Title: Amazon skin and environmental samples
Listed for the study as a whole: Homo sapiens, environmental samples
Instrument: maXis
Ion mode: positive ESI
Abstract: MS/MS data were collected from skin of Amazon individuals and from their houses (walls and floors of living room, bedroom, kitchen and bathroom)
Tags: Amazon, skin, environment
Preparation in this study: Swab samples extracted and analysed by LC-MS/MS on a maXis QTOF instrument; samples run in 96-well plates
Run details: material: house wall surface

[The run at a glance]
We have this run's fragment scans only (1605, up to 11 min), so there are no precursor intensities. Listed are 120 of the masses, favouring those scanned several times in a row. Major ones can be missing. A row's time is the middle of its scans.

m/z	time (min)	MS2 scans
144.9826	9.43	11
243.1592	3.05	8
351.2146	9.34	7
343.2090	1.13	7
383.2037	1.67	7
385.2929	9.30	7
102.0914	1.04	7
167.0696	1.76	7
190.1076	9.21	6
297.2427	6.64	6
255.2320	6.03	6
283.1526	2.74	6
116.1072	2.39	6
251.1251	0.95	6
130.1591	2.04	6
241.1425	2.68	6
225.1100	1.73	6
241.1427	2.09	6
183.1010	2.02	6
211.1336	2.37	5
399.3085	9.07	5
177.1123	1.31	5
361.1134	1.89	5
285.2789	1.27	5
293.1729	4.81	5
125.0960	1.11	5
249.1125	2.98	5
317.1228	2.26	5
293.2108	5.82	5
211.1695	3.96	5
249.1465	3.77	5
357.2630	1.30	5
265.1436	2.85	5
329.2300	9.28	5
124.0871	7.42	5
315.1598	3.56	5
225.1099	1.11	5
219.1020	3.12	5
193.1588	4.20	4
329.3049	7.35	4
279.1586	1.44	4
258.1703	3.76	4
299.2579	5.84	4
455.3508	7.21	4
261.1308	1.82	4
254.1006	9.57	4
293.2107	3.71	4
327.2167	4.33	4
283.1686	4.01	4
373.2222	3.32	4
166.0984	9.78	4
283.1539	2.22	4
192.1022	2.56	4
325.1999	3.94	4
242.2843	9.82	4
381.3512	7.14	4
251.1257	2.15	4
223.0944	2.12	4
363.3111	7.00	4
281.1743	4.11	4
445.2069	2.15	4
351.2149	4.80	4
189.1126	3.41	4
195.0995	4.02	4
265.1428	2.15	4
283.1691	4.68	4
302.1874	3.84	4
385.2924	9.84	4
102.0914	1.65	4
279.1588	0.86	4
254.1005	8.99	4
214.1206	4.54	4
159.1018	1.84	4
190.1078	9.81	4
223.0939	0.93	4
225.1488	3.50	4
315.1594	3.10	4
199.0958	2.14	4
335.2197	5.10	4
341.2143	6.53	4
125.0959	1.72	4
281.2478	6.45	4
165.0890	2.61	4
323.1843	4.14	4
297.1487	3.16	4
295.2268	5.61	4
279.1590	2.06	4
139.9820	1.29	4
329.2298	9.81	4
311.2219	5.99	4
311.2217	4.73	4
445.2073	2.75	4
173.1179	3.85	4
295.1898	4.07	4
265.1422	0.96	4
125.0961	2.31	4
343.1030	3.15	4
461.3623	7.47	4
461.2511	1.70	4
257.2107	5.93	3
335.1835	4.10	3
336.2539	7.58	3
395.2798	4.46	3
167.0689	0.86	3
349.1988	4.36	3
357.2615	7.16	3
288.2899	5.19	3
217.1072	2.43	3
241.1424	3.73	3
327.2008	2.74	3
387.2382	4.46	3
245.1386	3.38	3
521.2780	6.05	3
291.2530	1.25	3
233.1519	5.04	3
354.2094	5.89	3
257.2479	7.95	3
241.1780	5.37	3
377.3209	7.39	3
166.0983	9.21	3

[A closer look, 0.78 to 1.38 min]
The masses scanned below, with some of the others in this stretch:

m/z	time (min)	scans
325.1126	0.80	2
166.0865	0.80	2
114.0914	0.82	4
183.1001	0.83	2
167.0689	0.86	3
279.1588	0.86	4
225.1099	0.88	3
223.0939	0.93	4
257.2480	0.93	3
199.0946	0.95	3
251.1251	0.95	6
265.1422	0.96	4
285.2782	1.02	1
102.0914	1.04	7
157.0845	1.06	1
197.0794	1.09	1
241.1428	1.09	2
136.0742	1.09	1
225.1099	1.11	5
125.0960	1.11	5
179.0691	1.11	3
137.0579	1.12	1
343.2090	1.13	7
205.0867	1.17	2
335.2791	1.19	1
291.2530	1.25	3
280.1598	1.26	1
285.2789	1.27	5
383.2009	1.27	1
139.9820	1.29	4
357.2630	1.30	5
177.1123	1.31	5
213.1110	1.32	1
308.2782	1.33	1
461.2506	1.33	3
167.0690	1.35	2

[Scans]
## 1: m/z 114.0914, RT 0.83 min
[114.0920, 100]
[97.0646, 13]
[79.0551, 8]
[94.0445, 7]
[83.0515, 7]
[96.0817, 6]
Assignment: Likely formula C6H11NO ([M+H]+, ion C6H12NO+). Confidence 0.93.
Peak formulas, by exact mass:
- 114.0920: C6H12NO+ (precursor)
- 97.0646: C6H9O+
- 96.0817: C6H10N+
- 79.0551: C6H7+
Candidates for C6H11NO [M+H]+, with the chance of each:
- 26% Caprolactam, OC1=NCCCCC1
- 4% Cyclohexanone oxime, ON=C1CCCCC1
- 70% something else

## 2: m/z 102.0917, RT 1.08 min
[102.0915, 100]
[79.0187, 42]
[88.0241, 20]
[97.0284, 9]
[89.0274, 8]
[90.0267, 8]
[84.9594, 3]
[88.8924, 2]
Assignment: Ion formula probably C5H12NO+.

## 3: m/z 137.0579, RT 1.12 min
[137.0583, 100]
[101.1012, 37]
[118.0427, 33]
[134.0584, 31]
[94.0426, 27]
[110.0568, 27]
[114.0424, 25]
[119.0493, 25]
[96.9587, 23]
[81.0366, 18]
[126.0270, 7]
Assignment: Ion formula probably C6H10NaO2+. This ion alone may not settle the call.

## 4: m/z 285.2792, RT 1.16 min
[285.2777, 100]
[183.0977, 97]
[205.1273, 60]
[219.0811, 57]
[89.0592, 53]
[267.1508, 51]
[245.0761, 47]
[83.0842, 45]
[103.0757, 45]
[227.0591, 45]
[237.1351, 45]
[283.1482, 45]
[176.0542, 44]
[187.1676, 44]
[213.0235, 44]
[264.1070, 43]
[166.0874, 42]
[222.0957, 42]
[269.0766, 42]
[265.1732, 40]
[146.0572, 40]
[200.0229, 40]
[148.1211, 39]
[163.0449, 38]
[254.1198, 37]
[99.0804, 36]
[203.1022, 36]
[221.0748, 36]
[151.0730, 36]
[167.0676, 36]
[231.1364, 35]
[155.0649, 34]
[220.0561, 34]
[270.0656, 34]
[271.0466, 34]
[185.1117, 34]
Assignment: Ion formula probably C18H37O2+. Some main peaks are unassigned, so the spectrum may be mixed.

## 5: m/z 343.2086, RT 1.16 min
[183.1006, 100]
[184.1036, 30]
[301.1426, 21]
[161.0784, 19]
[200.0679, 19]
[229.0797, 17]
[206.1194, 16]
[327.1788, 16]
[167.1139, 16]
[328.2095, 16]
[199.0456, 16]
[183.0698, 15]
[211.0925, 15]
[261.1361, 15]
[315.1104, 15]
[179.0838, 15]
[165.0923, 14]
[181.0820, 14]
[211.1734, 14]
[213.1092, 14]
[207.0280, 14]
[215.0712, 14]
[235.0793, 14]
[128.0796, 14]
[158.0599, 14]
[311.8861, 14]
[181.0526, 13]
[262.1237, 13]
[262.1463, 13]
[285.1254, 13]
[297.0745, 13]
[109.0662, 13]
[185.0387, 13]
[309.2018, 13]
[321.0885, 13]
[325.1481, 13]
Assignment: Ion formula probably C16H32NaO6+. This scan alone may not settle the call. Some main peaks are unassigned, so the spectrum may be mixed.

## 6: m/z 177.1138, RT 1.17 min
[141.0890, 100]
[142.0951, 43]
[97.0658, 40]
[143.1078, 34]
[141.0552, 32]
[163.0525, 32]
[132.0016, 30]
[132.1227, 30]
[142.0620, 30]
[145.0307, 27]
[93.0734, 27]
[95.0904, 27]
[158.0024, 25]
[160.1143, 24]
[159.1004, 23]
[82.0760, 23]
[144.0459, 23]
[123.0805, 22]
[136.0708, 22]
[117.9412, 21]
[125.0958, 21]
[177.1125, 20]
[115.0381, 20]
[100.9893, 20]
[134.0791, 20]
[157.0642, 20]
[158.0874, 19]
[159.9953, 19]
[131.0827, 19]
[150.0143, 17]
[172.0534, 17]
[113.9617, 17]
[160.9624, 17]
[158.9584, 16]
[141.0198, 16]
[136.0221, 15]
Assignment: No confident match or formula.

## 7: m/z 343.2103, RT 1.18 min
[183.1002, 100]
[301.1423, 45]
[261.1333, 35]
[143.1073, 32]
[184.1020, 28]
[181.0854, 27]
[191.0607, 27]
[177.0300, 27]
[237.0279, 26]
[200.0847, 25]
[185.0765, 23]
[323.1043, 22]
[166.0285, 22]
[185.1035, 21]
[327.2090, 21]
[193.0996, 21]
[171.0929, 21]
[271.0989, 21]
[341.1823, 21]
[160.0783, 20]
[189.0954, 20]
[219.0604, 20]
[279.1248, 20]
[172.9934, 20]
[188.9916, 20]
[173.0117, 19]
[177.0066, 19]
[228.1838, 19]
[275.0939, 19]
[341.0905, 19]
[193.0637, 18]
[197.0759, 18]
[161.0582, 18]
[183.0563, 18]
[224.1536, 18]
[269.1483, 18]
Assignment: Ion formula probably C16H32NaO6+. This scan alone may not settle the call. Some main peaks are unassigned, so the spectrum may be mixed.

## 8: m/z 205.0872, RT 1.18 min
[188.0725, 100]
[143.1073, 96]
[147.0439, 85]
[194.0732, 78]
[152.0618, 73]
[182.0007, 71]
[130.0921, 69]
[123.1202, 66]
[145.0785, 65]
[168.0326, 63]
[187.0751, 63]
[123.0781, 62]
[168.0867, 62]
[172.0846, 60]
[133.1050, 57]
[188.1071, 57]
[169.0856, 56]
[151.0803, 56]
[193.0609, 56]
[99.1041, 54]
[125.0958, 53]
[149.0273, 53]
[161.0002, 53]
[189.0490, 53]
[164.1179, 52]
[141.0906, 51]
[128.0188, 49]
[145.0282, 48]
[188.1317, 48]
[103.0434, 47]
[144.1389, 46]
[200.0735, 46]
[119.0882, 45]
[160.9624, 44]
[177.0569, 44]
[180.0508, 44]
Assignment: Ion formula probably C12H13O3+. This spectrum alone may not be enough to confirm it. Some main peaks are unassigned, so the spectrum may be mixed.

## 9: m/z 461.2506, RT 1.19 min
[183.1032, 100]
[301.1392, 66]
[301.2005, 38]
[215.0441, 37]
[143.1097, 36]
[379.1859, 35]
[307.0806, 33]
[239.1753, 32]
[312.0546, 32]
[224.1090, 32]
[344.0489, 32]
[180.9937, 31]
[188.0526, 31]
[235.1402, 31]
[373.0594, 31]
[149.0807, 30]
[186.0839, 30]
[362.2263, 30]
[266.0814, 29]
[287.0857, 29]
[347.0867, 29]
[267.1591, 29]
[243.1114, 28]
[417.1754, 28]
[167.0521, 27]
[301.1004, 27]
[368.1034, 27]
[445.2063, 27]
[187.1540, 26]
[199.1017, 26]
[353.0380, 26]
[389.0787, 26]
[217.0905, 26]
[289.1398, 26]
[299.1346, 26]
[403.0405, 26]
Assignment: Ion formula probably C24H38NaO7+. This scan alone may not settle the call. Some main peaks are unassigned, so the spectrum may be mixed.

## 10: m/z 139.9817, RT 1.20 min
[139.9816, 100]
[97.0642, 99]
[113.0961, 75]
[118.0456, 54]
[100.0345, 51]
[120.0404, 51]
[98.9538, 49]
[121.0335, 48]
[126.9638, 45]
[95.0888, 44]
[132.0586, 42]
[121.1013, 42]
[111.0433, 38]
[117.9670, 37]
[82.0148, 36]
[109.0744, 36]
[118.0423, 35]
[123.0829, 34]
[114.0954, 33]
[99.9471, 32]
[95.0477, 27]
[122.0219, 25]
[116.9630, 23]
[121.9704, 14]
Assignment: Mass differences fit H2O to 121.9704.

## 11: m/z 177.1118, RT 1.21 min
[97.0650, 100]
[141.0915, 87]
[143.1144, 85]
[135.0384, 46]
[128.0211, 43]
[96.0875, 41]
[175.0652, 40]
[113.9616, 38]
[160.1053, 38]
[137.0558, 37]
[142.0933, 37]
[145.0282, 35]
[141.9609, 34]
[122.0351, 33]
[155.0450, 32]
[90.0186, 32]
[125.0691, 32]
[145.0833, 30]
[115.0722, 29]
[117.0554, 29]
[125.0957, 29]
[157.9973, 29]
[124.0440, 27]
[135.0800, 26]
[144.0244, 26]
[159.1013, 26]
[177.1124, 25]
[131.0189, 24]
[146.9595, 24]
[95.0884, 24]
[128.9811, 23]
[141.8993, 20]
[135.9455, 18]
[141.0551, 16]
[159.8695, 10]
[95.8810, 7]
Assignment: Ion formula probably C8H17O4+. Some main peaks are unassigned, so the spectrum may be mixed.

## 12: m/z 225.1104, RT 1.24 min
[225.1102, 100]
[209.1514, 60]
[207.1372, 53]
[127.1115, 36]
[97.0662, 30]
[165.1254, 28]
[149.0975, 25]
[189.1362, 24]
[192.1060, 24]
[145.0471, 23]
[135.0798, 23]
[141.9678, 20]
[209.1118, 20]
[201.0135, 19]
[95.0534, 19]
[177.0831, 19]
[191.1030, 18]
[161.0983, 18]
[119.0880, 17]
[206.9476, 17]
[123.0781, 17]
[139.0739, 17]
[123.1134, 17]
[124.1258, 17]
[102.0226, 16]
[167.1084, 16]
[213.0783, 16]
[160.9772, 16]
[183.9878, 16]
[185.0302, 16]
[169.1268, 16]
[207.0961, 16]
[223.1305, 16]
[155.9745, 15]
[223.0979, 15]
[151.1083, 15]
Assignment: Ion formula probably C10H18NaO4+. This spectrum alone may not be enough to confirm it. Some main peaks are unassigned, so the spectrum may be mixed.

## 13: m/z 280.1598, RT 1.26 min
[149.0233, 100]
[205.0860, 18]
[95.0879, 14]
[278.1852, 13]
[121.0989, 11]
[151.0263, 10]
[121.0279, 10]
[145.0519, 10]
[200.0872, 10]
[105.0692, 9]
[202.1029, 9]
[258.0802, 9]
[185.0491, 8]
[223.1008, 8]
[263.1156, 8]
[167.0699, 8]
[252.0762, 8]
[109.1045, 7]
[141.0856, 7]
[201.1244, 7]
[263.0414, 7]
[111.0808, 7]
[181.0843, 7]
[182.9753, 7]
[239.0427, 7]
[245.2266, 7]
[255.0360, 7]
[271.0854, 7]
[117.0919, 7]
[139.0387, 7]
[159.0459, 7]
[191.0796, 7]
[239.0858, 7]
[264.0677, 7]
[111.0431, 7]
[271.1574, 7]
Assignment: Small ions: 117.0919 C6H13O2+. Candidate ion formulas, none certain: C12H26NO4S+, score 0.09.

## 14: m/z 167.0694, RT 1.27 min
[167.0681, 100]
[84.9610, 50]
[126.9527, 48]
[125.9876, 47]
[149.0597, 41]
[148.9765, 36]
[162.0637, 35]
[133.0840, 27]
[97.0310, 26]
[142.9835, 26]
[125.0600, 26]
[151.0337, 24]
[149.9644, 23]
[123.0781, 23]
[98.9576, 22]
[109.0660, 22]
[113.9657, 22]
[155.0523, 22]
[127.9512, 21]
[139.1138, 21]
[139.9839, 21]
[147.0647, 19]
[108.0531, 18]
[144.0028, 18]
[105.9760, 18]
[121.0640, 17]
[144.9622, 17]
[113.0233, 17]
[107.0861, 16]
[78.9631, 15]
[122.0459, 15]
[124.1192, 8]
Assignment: Mass differences fit H2O to 149.0597, CH2O2 to 121.0640. Small ions: 125.0600 C7H9O2+, 113.0233 C5H5O3+, 107.0861 C8H11+.

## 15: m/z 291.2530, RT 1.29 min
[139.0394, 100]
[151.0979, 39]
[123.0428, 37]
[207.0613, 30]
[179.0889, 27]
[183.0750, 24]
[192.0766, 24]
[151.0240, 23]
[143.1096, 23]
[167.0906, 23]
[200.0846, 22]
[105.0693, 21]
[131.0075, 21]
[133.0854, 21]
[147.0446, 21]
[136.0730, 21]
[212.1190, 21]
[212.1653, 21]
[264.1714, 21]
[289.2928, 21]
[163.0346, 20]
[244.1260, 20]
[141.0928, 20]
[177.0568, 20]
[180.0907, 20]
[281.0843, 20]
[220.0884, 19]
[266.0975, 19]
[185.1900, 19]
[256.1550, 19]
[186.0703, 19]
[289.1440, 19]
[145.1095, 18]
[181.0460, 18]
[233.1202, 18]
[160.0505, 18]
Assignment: Unassigned.

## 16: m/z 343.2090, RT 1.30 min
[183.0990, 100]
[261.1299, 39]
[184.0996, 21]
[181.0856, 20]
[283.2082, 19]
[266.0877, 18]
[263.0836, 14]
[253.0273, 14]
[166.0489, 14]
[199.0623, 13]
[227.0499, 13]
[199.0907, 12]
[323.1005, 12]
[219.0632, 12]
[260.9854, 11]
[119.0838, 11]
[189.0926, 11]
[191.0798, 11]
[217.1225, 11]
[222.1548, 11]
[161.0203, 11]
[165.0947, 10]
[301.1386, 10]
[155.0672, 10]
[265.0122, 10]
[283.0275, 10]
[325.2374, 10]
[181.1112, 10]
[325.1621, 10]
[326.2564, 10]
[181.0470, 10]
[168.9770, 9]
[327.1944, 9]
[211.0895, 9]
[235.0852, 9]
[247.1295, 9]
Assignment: Ion formula probably C16H32NaO6+. This scan alone may not settle the call.

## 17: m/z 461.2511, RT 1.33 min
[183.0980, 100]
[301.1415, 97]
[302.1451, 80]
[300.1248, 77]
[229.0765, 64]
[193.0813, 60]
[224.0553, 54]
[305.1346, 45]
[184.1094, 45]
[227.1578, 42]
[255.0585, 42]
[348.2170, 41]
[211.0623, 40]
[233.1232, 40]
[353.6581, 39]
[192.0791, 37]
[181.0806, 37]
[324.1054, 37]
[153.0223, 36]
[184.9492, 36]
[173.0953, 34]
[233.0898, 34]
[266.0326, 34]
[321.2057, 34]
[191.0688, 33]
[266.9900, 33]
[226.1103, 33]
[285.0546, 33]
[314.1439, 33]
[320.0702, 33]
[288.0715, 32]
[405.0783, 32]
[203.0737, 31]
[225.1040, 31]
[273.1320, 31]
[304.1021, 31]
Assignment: Ion formula probably C24H38NaO7+. This scan alone may not settle the call. Some main peaks are unassigned, so the spectrum may be mixed.

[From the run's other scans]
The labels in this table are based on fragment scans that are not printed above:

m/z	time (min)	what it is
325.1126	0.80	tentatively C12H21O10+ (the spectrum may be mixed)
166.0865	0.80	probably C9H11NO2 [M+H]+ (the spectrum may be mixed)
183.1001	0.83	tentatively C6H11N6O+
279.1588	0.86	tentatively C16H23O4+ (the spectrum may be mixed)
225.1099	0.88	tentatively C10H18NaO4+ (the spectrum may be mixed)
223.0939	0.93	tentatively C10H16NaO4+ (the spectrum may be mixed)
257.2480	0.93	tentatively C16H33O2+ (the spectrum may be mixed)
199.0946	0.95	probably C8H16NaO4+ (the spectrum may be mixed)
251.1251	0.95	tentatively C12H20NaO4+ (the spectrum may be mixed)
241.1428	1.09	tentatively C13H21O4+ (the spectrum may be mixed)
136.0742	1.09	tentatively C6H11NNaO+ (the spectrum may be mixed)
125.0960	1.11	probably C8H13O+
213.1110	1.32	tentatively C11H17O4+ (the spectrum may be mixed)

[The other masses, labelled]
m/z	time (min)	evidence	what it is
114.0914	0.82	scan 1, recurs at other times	probably C6H11NO [M+H]+ (perhaps background, or a peak's tail)
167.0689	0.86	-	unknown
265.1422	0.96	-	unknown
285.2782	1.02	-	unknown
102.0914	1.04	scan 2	tentatively C5H12NO+
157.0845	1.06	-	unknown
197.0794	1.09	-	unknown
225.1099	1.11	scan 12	tentatively C10H18NaO4+ (the spectrum may be mixed)
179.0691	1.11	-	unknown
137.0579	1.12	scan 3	tentatively C6H10NaO2+
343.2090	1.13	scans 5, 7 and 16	tentatively C16H32NaO6+ (the spectrum may be mixed)
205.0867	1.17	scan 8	tentatively C12H13O3+ (the spectrum may be mixed)
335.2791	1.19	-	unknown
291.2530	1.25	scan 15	unknown
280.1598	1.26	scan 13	unknown
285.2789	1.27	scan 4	tentatively C18H37O2+ (the spectrum may be mixed)
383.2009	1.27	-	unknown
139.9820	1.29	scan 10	unknown
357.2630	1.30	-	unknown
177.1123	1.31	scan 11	tentatively C8H17O4+ (the spectrum may be mixed)
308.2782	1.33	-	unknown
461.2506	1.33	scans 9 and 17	tentatively C24H38NaO7+ (the spectrum may be mixed)
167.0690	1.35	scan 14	unknown